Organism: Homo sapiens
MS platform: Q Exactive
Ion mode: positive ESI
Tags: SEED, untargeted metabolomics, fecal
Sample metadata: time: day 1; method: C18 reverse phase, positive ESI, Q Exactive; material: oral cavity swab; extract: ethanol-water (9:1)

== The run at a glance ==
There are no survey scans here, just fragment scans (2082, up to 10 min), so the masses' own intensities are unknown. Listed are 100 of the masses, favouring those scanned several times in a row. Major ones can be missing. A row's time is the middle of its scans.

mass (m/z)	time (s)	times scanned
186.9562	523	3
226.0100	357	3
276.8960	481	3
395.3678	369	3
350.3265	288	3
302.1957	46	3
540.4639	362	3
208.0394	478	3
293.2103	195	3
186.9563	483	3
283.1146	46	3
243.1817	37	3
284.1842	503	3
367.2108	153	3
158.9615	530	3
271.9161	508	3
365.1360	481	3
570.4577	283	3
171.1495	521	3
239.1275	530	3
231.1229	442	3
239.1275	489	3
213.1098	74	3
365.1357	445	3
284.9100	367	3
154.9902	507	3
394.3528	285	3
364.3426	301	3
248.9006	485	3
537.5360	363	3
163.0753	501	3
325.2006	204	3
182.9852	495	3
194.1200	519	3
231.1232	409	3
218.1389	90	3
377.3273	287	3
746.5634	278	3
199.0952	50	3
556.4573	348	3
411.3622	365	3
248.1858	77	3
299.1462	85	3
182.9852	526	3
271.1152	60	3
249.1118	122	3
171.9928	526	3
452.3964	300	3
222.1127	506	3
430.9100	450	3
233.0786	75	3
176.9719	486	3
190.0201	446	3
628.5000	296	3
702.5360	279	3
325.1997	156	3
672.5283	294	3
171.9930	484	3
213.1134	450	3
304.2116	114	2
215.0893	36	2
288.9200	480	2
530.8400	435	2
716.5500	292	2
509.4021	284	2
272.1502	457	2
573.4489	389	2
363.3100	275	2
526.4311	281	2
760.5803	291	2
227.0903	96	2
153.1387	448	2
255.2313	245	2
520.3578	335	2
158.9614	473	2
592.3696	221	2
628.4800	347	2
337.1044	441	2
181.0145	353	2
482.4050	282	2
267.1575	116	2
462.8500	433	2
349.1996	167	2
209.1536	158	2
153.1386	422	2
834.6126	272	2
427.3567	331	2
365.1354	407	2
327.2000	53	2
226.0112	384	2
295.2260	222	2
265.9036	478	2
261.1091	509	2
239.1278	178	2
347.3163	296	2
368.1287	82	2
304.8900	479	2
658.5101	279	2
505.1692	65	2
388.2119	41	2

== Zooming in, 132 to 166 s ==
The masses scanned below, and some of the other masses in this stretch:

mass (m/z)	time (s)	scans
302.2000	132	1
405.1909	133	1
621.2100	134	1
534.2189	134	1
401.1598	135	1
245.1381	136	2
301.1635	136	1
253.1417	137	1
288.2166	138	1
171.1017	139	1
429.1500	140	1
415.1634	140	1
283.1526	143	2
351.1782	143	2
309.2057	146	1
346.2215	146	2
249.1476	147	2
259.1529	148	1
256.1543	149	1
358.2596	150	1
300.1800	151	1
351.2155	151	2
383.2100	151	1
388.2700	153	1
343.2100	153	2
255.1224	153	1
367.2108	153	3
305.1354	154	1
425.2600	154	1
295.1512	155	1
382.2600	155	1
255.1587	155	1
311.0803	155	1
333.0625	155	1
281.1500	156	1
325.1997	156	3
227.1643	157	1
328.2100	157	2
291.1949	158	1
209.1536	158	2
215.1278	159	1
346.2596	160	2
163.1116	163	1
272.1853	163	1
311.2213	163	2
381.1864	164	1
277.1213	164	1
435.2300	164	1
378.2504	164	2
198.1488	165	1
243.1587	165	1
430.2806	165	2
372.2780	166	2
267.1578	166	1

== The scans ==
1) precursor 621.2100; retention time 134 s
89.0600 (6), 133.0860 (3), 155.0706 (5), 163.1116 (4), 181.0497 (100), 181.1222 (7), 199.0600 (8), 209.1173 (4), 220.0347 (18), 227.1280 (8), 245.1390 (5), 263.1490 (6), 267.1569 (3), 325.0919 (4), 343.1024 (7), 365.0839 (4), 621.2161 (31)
Ranked ion formulas (unconfirmed): C35H34NaO9+, score 0.09. Fragments with one fitting formula: 89.0600 C4H9O2+.

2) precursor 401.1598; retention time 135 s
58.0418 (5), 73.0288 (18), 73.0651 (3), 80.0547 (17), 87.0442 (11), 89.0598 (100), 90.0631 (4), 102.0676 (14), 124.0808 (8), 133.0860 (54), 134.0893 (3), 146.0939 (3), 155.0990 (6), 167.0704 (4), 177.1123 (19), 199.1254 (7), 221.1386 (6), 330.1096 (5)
Ion C22H25O7+, likely [M+H]+ of C22H24O7; structure open.
Peaks:
  73.0288 C3H5O2+
  87.0442 C4H7O2+
  89.0598 C4H9O2+
  133.0860 C6H13O3+
  167.0704 C9H11O3+
  177.1123 C8H17O4+

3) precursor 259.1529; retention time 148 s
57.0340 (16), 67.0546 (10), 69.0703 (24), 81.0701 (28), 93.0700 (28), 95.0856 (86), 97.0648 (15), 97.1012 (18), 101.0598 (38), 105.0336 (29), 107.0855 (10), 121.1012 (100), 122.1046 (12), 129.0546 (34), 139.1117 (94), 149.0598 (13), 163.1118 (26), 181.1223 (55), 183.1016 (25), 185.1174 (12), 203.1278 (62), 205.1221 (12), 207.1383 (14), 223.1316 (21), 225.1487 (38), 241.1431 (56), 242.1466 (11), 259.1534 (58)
Ion C13H23O5+, likely [M+H]+ of C13H22O5; structure open.
Chance of each structure for C13H22O5 [M+H]+:
  0.09 10-(oxiran-2-ylmethoxy)-10-oxodecanoic acid, O=C(O)CCCCCCCCC(=O)OCC1CO1
  0.03 O=C1CCCCCCCCC(=O)OCC(O)CO1 (in silico)
  0.88 other
Peaks:
  57.0340 C3H5O+
  67.0546 C5H7+ (C8H16O5 lost)
  69.0703 C5H9+ (C8H14O5 lost)
  81.0701 C6H9+ (C7H14O5 lost)
  93.0700 C7H9+ (C6H14O5 lost)
  95.0856 C7H11+ (C6H12O5 lost)
  97.0648 C6H9O+ (C7H14O4 lost)
  97.1012 C7H13+ (C6H10O5 lost)
  101.0598 C5H9O2+ (C8H14O3 lost)
  105.0336 C7H5O+
  107.0855 C8H11+ (C5H12O5 lost)
  121.1012 C9H13+ (C4H10O5 lost)
  129.0546 C6H9O3+ (C7H14O2 lost)
  139.1117 C9H15O+ (C4H8O4 lost)
  163.1118 C11H15O+
  181.1223 C11H17O2+ (C2H6O3 lost)
  183.1016 C10H15O3+ (C3H8O2 lost)
  185.1174 C10H17O3+ (C3H6O2 lost)
  203.1278 C10H19O4+ (C3H4O lost)
  205.1221 C13H17O2+ (3 H2O lost)
  223.1316 C13H19O3+ (2 H2O lost)
  241.1431 C13H21O4+ (H2O lost)
  259.1534 C13H23O5+ (precursor)

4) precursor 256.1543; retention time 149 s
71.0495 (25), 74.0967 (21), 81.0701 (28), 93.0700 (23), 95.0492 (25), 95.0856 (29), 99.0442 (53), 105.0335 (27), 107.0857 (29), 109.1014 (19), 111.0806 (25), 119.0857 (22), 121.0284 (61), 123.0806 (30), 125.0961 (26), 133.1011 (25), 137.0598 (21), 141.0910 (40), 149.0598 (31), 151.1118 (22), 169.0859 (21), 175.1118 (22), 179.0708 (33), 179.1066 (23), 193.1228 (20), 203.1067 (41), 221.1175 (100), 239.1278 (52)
Composition C13H22NO4+; not identified further.
Peaks:
  71.0495 C4H7O+ (C9H15NO3 lost)
  81.0701 C6H9+ (C7H13NO4 lost)
  93.0700 C7H9+ (C6H13NO4 lost)
  95.0492 C6H7O+ (C7H15NO3 lost)
  95.0856 C7H11+ (C6H11NO4 lost)
  99.0442 C5H7O2+ (C8H15NO2 lost)
  105.0335 C7H5O+
  107.0857 C8H11+ (C5H11NO4 lost)
  109.1014 C8H13+ (C5H9NO4 lost)
  111.0806 C7H11O+ (C6H11NO3 lost)
  119.0857 C9H11+ (C4H11NO4 lost)
  121.0284 C7H5O2+
  123.0806 C8H11O+ (C5H11NO3 lost)
  125.0961 C8H13O+ (C5H9NO3 lost)
  133.1011 C10H13+ (C3H9NO4 lost)
  137.0598 C8H9O2+ (C5H13NO2 lost)
  141.0910 C8H13O2+ (C5H9NO2 lost)
  151.1118 C10H15O+ (C3H7NO3 lost)
  169.0859 C9H13O3+ (C4H9NO lost)
  175.1118 C12H15O+
  179.0708 C10H11O3+
  179.1066 C11H15O2+ (C2H7NO2 lost)
  193.1228 C12H17O2+ (CH5NO2 lost)
  203.1067 C13H15O2+ (2 H2O + NH3 lost)
  221.1175 C13H17O3+ (H2O + NH3 lost)
  239.1278 C13H19O4+ (NH3 lost)

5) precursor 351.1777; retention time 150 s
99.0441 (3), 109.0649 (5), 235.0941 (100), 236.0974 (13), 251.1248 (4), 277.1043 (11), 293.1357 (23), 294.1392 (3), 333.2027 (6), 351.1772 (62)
Ion C17H28NaO6+, likely [M+Na]+ of C17H28O6; structure open.
Peaks:
  109.0649 C7H9O+
  235.0941 C11H16NaO4+ (C6H12O2 lost)
  277.1043 C13H18NaO5+ (C4H10O lost)
  293.1357 C14H22NaO5+ (C3H6O lost)
  351.1772 C17H28NaO6+ (precursor)

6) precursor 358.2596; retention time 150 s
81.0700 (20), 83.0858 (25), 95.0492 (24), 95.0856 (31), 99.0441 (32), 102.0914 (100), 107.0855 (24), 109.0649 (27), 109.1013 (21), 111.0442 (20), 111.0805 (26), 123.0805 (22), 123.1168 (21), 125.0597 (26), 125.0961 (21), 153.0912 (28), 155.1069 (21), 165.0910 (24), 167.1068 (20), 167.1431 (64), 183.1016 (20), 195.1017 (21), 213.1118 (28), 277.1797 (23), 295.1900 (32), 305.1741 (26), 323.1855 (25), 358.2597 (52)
Tentative composition C19H36NO5+.
Peaks:
  81.0700 C6H9+
  83.0858 C6H11+
  95.0492 C6H7O+
  95.0856 C7H11+
  99.0441 C5H7O2+
  102.0914 C5H12NO+
  107.0855 C8H11+
  109.0649 C7H9O+
  109.1013 C8H13+
  111.0442 C6H7O2+
  111.0805 C7H11O+
  123.0805 C8H11O+
  123.1168 C9H15+
  125.0597 C7H9O2+
  125.0961 C8H13O+
  153.0912 C9H13O2+
  155.1069 C9H15O2+
  165.0910 C10H13O2+
  167.1068 C10H15O2+ (C9H21NO3 lost)
  167.1431 C11H19O+ (C8H17NO4 lost)
  183.1016 C10H15O3+ (C9H21NO2 lost)
  195.1017 C11H15O3+
  213.1118 C11H17O4+ (C8H19NO lost)
  277.1797 C17H25O3+
  295.1900 C17H27O4+
  358.2597 C19H36NO5+ (precursor)

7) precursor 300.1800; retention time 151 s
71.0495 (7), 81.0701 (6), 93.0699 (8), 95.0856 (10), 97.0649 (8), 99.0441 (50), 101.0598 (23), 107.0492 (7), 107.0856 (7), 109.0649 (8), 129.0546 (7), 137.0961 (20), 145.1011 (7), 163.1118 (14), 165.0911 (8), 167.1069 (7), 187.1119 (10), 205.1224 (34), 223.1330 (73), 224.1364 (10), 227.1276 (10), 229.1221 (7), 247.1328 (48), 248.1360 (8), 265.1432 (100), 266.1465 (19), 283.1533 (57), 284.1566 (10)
Ion C15H26NO5+, likely [M+NH4]+ of C15H22O5; structure open.
Peaks:
  71.0495 C4H7O+
  81.0701 C6H9+
  93.0699 C7H9+
  95.0856 C7H11+
  97.0649 C6H9O+
  99.0441 C5H7O2+
  101.0598 C5H9O2+ (C10H17NO3 lost)
  107.0492 C7H7O+ (C8H19NO4 lost)
  107.0856 C8H11+ (C7H15NO5 lost)
  109.0649 C7H9O+ (C8H17NO4 lost)
  129.0546 C6H9O3+ (C9H17NO2 lost)
  137.0961 C9H13O+ (C6H13NO4 lost)
  145.1011 C11H13+
  163.1118 C11H15O+ (C4H11NO4 lost)
  165.0911 C10H13O2+ (C5H13NO3 lost)
  167.1069 C10H15O2+ (C5H11NO3 lost)
  187.1119 C13H15O+
  205.1224 C13H17O2+
  223.1330 C13H19O3+ (C2H7NO2 lost)
  227.1276 C12H19O4+ (C3H7NO lost)
  229.1221 C15H17O2+
  247.1328 C15H19O3+ (2 H2O + NH3 lost)
  265.1432 C15H21O4+ (H2O + NH3 lost)
  283.1533 C15H23O5+ (NH3 lost)

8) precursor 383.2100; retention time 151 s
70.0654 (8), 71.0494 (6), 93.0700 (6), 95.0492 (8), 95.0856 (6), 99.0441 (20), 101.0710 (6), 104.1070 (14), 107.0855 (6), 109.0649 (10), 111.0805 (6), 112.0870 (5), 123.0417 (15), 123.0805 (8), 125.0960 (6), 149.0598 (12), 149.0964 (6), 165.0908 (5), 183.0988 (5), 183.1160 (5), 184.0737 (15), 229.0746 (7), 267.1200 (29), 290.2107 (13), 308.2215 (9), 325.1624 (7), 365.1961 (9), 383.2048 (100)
Fragments with one fitting formula: 107.0855 C8H11+, 104.1070 C5H14NO+, 101.0710 C4H9N2O+, 95.0856 C7H11+, 93.0700 C7H9+, 70.0654 C4H8N+. Possible markers: 104.1070 (choline), 70.0654 (proline immonium).

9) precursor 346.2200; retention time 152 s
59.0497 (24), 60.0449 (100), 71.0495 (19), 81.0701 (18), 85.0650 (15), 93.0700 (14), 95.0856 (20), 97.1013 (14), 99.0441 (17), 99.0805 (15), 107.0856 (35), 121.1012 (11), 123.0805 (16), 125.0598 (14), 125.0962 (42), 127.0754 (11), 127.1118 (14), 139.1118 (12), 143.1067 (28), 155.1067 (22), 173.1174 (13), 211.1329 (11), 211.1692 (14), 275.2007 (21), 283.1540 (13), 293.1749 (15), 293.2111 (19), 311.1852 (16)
Elutes with scan 5, and together they fit one molecule, C17H28O6, as [M+Na]+ there and [M+NH4]+ here. So this ion is probably C17H32NO6+.
Peaks:
  59.0497 C3H7O+
  71.0495 C4H7O+
  81.0701 C6H9+
  85.0650 C5H9O+
  93.0700 C7H9+
  95.0856 C7H11+
  97.1013 C7H13+
  99.0441 C5H7O2+
  99.0805 C6H11O+
  107.0856 C8H11+
  121.1012 C9H13+
  123.0805 C8H11O+
  125.0598 C7H9O2+
  125.0962 C8H13O+
  127.0754 C7H11O2+
  127.1118 C8H15O+
  139.1118 C9H15O+
  143.1067 C8H15O2+
  155.1067 C9H15O2+ (C8H17NO4 lost)
  173.1174 C9H17O3+ (C8H15NO3 lost)
  211.1329 C12H19O3+ (C5H13NO3 lost)
  211.1692 C13H23O2+ (C4H9NO4 lost)
  283.1540 C15H23O5+
  293.1749 C17H25O4+ (2 H2O + NH3 lost)
  311.1852 C17H27O5+ (H2O + NH3 lost)

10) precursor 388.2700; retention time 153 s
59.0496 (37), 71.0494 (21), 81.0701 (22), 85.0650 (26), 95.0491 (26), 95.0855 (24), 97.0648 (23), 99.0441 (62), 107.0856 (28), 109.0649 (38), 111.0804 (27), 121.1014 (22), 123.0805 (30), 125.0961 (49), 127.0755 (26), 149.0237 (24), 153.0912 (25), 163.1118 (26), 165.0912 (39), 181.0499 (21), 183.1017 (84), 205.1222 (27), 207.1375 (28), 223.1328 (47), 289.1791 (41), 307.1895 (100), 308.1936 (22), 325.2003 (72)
Ranked ion formulas (unconfirmed): C20H38NO6+, score 0.69. If C20H38NO6+: fragments: 325.2003 C18H29O5+, 307.1895 C18H27O4+, 289.1791 C18H25O3+, 207.1375 C13H19O2+, 205.1222 C13H17O2+, 183.1017 C10H15O3+, 181.0499 C9H9O4+, 165.0912 C10H13O2+, 163.1118 C11H15O+, 153.0912 C9H13O2+, 149.0237 C8H5O3+, 127.0755 C7H11O2+, 125.0961 C8H13O+, 123.0805 C8H11O+, 121.1014 C9H13+, 111.0804 C7H11O+, 109.0649 C7H9O+, 107.0856 C8H11+, 99.0441 C5H7O2+, 97.0648 C6H9O+, 95.0855 C7H11+, 95.0491 C6H7O+, 85.0650 C5H9O+, 81.0701 C6H9+, 71.0494 C4H7O+, 59.0496 C3H7O+.

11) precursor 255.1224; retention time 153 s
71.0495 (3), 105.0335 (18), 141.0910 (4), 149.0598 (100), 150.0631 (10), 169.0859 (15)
Tentatively 2-[2-(2-hydroxyethoxy)ethoxy]ethyl benzoate, O=C(OCCOCCOCCO)c1ccccc1 (C13H18O5, [M+H]+). Class: Benzene and substituted derivatives.
Chance of each structure for C13H18O5 [M+H]+:
  0.62 2-[2-(2-hydroxyethoxy)ethoxy]ethyl benzoate, O=C(OCCOCCOCCO)c1ccccc1
  0.38 other
Peaks:
  105.0335 C7H5O+ (C6H14O4 lost)
  141.0910 C8H13O2+ (C5H6O3 lost)
  149.0598 C9H9O2+ (C4H10O3 lost)
  169.0859 C9H13O3+ (C4H6O2 lost)

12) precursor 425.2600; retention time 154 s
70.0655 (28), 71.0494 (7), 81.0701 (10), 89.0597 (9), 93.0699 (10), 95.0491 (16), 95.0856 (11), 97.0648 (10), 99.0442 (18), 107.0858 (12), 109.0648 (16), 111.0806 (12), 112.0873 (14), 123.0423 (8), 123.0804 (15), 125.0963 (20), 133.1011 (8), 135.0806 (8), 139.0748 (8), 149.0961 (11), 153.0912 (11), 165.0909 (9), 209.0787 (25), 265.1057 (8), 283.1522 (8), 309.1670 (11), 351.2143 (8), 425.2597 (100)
Fragments with one fitting formula: 133.1011 C10H13+, 107.0858 C8H11+, 95.0856 C7H11+, 93.0699 C7H9+, 89.0597 C4H9O2+, 81.0701 C6H9+, 70.0655 C4H8N+. Possible markers: 89.0597 (polyethylene glycol unit), 70.0655 (proline immonium).

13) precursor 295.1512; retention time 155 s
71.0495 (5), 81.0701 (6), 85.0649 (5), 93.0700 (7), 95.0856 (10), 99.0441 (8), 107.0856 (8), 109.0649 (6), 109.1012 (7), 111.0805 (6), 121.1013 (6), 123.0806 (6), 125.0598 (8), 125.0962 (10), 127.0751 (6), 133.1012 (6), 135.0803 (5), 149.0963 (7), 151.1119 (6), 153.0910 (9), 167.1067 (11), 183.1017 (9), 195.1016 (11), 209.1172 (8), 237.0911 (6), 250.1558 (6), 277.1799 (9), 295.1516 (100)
Composition C14H24NaO5+; not identified further. This ion alone may not settle the call.
Peaks:
  71.0495 C4H7O+
  81.0701 C6H9+
  85.0649 C5H9O+
  93.0700 C7H9+
  95.0856 C7H11+
  99.0441 C5H7O2+ (C9H17NaO3 lost)
  107.0856 C8H11+ (C6H13NaO5 lost)
  109.0649 C7H9O+ (C7H15NaO4 lost)
  109.1012 C8H13+ (C6H11NaO5 lost)
  111.0805 C7H11O+ (C7H13NaO4 lost)
  121.1013 C9H13+ (C5H11NaO5 lost)
  123.0806 C8H11O+ (C6H13NaO4 lost)
  125.0598 C7H9O2+ (C7H15NaO3 lost)
  125.0962 C8H13O+ (C6H11NaO4 lost)
  127.0751 C7H11O2+ (C7H13NaO3 lost)
  133.1012 C10H13+
  135.0803 C9H11O+
  149.0963 C10H13O+
  151.1119 C10H15O+ (C4H9NaO4 lost)
  153.0910 C9H13O2+ (C5H11NaO3 lost)
  167.1067 C10H15O2+ (C4H9NaO3 lost)
  183.1017 C10H15O3+ (C4H9NaO2 lost)
  195.1016 C11H15O3+
  209.1172 C12H17O3+
  295.1516 C14H24NaO5+ (precursor)

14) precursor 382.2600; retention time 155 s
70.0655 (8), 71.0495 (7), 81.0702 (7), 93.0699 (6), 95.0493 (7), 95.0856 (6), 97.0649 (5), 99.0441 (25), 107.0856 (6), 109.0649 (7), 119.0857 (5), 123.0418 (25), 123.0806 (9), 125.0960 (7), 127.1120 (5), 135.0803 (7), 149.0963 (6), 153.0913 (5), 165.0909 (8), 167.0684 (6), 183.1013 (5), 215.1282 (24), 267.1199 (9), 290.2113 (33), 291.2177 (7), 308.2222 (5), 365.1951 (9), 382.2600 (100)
Tentative composition C21H36NO5+.
Peaks:
  70.0655 C4H8N+
  71.0495 C4H7O+
  81.0702 C6H9+
  93.0699 C7H9+
  95.0493 C6H7O+
  95.0856 C7H11+
  97.0649 C6H9O+
  99.0441 C5H7O2+
  107.0856 C8H11+
  109.0649 C7H9O+
  119.0857 C9H11+
  123.0806 C8H11O+
  125.0960 C8H13O+
  127.1120 C8H15O+
  135.0803 C9H11O+
  149.0963 C10H13O+
  153.0913 C9H13O2+
  165.0909 C10H13O2+
  183.1013 C10H15O3+ (C11H21NO2 lost)
  215.1282 C11H19O4+ (C10H17NO lost)
  290.2113 C18H28NO2+ (C3H8O3 lost)
  291.2177 C15H31O5+ (C6H5N lost)
  308.2222 C18H30NO3+ (C3H6O2 lost)
  382.2600 C21H36NO5+ (precursor)

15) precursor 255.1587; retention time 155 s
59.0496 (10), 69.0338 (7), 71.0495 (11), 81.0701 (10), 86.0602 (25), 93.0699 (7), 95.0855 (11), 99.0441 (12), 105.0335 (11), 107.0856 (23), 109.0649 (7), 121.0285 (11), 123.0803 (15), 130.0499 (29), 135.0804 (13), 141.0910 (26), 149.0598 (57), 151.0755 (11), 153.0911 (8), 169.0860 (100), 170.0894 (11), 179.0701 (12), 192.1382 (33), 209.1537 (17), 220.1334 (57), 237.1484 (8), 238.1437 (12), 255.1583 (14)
Ion C14H23O4+, likely [M+H]+ of C14H22O4; structure open.
Peaks:
  59.0496 C3H7O+ (C11H16O3 lost)
  69.0338 C4H5O+ (C10H18O3 lost)
  71.0495 C4H7O+ (C10H16O3 lost)
  81.0701 C6H9+ (C8H14O4 lost)
  93.0699 C7H9+ (C7H14O4 lost)
  95.0855 C7H11+ (C7H12O4 lost)
  99.0441 C5H7O2+ (C9H16O2 lost)
  105.0335 C7H5O+
  107.0856 C8H11+ (C6H12O4 lost)
  109.0649 C7H9O+ (C7H14O3 lost)
  121.0285 C7H5O2+
  123.0803 C8H11O+ (C6H12O3 lost)
  135.0804 C9H11O+ (C5H12O3 lost)
  141.0910 C8H13O2+ (C6H10O2 lost)
  151.0755 C9H11O2+ (C5H12O2 lost)
  153.0911 C9H13O2+ (C5H10O2 lost)
  169.0860 C9H13O3+ (C5H10O lost)
  209.1537 C13H21O2+ (CH2O2 lost)
  237.1484 C14H21O3+ (H2O lost)
  255.1583 C14H23O4+ (precursor)

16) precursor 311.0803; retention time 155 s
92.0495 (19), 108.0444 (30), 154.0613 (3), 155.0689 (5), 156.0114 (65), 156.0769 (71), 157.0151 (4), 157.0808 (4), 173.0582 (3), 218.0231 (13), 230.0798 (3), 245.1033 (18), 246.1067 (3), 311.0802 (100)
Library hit: Sulfadimethoxine; C12H14N4O4S; [M+H]+; COc1cc(NS(=O)(=O)c2ccc(N)cc2)nc(OC)n1. Ambiguous: Sulfadoxine (COc1ncnc(NS(=O)(=O)c2ccc(N)cc2)c1OC) fits too. Belongs to Benzene and substituted derivatives.
Peaks:
  92.0495 C6H6N+
  108.0444 C6H6NO+
  154.0613 C6H8N3O2+ (C6H7NO2S lost)
  156.0114 C6H6NO2S+ (C6H9N3O2 lost)
  156.0769 C6H10N3O2+ (C6H5NO2S lost)
  218.0231 C6H8N3O4S+ (C6H7N lost)
  245.1033 C12H13N4O2+ (H2O2S lost)
  311.0802 C12H15N4O4S+ (precursor)

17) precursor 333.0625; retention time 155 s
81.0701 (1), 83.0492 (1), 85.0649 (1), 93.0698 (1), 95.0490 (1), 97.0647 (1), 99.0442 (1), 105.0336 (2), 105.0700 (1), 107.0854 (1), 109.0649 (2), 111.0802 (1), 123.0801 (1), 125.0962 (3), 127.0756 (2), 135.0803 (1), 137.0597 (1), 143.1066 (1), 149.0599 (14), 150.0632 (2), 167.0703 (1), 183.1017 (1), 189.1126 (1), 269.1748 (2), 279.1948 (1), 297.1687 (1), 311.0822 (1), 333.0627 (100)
Comes out with scan 16, and together they fit one molecule, C12H14N4O4S, as [M+H]+ there and [M+Na]+ here. Tentatively Sulfadimethoxine, COc1cc(NS(=O)(=O)c2ccc(N)cc2)nc(OC)n1 or a related isomer (C12H14N4O4S, [M+Na]+). This ion alone may not settle the call.
Peaks:
  81.0701 C6H9+
  83.0492 C5H7O+
  85.0649 C5H9O+
  93.0698 C7H9+
  95.0490 C6H7O+
  97.0647 C6H9O+
  99.0442 C5H7O2+
  105.0336 C7H5O+
  105.0700 C8H9+
  107.0854 C8H11+
  109.0649 C7H9O+
  111.0802 C7H11O+
  123.0801 C8H11O+
  125.0962 C8H13O+
  127.0756 C7H11O2+
  135.0803 C9H11O+ (C3H3N4NaO3S lost)
  137.0597 C8H9O2+ (C4H5N4NaO2S lost)
  149.0599 C9H9O2+ (C3H5N4NaO2S lost)
  167.0703 C9H11O3+ (C3H3N4NaOS lost)
  189.1126 C10H13N4+ (C2HNaO4S lost)
  333.0627 C12H14N4NaO4S+ (precursor)

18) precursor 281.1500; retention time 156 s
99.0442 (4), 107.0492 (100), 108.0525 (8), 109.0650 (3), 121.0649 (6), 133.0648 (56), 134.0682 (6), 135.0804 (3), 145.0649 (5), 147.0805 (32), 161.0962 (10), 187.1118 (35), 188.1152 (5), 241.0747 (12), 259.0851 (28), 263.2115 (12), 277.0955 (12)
Ranked ion formulas (unconfirmed): C14H21N2O4+, score 0.11.

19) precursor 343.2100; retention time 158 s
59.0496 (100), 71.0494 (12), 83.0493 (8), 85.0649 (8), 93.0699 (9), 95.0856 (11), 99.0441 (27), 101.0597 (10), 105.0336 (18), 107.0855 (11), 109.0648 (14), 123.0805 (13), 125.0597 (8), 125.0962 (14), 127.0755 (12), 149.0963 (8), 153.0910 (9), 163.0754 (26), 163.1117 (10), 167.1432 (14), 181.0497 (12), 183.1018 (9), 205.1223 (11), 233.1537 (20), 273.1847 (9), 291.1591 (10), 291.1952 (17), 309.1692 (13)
Tentative composition C18H31O6+.
Peaks:
  59.0496 C3H7O+
  71.0494 C4H7O+
  83.0493 C5H7O+
  85.0649 C5H9O+
  93.0699 C7H9+
  95.0856 C7H11+
  99.0441 C5H7O2+
  101.0597 C5H9O2+
  105.0336 C7H5O+
  107.0855 C8H11+
  109.0648 C7H9O+
  123.0805 C8H11O+
  125.0597 C7H9O2+
  125.0962 C8H13O+
  127.0755 C7H11O2+
  149.0963 C10H13O+ (C8H18O5 lost)
  153.0910 C9H13O2+ (C9H18O4 lost)
  163.0754 C10H11O2+
  163.1117 C11H15O+ (C7H16O5 lost)
  167.1432 C11H19O+ (C7H12O5 lost)
  181.0497 C9H9O4+
  183.1018 C10H15O3+ (C8H16O3 lost)
  233.1537 C15H21O2+
  291.1591 C17H23O4+
  309.1692 C17H25O5+

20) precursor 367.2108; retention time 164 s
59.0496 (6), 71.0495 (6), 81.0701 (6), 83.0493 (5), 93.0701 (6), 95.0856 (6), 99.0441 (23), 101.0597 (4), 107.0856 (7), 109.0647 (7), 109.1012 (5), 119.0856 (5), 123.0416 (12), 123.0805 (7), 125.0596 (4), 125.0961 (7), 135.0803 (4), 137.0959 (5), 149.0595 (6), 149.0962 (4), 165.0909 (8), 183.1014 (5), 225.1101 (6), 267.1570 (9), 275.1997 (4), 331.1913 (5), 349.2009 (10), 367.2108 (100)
Ion C20H31O6+, likely [M+H]+ of C20H30O6; structure open. A better scan would help confirm this.
Peaks:
  59.0496 C3H7O+
  71.0495 C4H7O+
  81.0701 C6H9+
  83.0493 C5H7O+
  93.0701 C7H9+
  95.0856 C7H11+
  99.0441 C5H7O2+
  101.0597 C5H9O2+
  107.0856 C8H11+
  109.0647 C7H9O+
  109.1012 C8H13+
  119.0856 C9H11+
  123.0805 C8H11O+
  125.0596 C7H9O2+
  125.0961 C8H13O+
  135.0803 C9H11O+
  137.0959 C9H13O+
  149.0595 C9H9O2+
  149.0962 C10H13O+
  165.0909 C10H13O2+
  183.1014 C10H15O3+ (C10H16O3 lost)
  275.1997 C18H27O2+ (C2H4O4 lost)
  331.1913 C20H27O4+ (2 H2O lost)
  349.2009 C20H29O5+ (H2O lost)
  367.2108 C20H31O6+ (precursor)

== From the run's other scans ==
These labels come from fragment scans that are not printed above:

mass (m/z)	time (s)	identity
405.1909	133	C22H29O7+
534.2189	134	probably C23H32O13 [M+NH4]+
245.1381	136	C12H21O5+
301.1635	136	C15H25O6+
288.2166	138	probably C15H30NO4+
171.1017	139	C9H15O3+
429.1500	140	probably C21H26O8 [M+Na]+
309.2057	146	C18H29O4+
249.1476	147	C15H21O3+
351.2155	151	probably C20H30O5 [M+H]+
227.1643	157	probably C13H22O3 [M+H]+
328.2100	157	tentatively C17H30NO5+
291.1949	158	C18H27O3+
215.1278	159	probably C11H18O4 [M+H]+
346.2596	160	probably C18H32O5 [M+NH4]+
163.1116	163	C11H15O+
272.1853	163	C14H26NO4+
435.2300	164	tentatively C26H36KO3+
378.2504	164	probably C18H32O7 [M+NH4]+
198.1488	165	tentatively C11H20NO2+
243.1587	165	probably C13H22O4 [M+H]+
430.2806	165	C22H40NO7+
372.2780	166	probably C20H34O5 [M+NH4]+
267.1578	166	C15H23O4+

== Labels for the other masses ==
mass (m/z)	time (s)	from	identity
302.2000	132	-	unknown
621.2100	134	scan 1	unknown
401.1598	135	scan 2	probably C22H24O7 [M+H]+
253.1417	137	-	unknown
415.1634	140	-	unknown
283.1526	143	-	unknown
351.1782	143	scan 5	probably C17H28O6 [M+Na]+
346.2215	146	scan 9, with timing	probably [M+NH4]+ of the molecule that gives 351.1782 (C17H28O6)
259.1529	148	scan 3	probably C13H22O5 [M+H]+
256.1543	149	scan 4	C13H22NO4+
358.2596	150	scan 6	tentatively C19H36NO5+
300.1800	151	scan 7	probably C15H22O5 [M+NH4]+
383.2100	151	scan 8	unknown
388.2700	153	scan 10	unknown
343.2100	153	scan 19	tentatively C18H31O6+
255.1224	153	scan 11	tentatively 2-[2-(2-hydroxyethoxy)ethoxy]ethyl benzoate, C13H18O5 [M+H]+, usually a lab contaminant
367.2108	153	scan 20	probably C20H30O6 [M+H]+
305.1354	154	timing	probably [M+Na]+ of the molecule that gives 300.1800 (C15H22O5)
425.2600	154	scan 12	unknown
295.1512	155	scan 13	probably C14H24NaO5+
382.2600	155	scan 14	tentatively C21H36NO5+
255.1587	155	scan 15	probably C14H22O4 [M+H]+
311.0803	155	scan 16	putatively Sulfadimethoxine or an isomer, C12H14N4O4S [M+H]+, often an added standard
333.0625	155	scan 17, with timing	probably [M+Na]+ of the molecule that gives 311.0803 (putatively Sulfadimethoxine or an isomer), often an added standard
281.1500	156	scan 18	unknown
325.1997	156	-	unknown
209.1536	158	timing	probably [M+H-H2O]+ of the molecule that gives 227.1643 (C13H22O3)
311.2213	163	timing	probably [M+H-H2O]+ of the molecule that gives 346.2596 (C18H32O5)
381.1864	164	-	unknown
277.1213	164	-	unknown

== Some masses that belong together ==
- At 143 s, 2 masses probably come from one molecule, C17H28O6: 351.1782 [M+Na]+ and 346.2215 [M+NH4]+.
- At 151 s, 2 masses probably come from one molecule, C15H22O5: 300.1800 [M+NH4]+ and 305.1354 [M+Na]+.
- At 155 s, 2 masses probably come from one molecule, putatively Sulfadimethoxine or an isomer (C12H14N4O4S), often an added standard: 311.0803 [M+H]+ and 333.0625 [M+Na]+.
- At 157 s, 2 masses probably come from one molecule, C13H22O3: 227.1643 [M+H]+ and 209.1536 [M+H-H2O]+.
- At 160 s, 2 masses probably come from one molecule, C18H32O5: 346.2596 [M+NH4]+ and 311.2213 [M+H-H2O]+.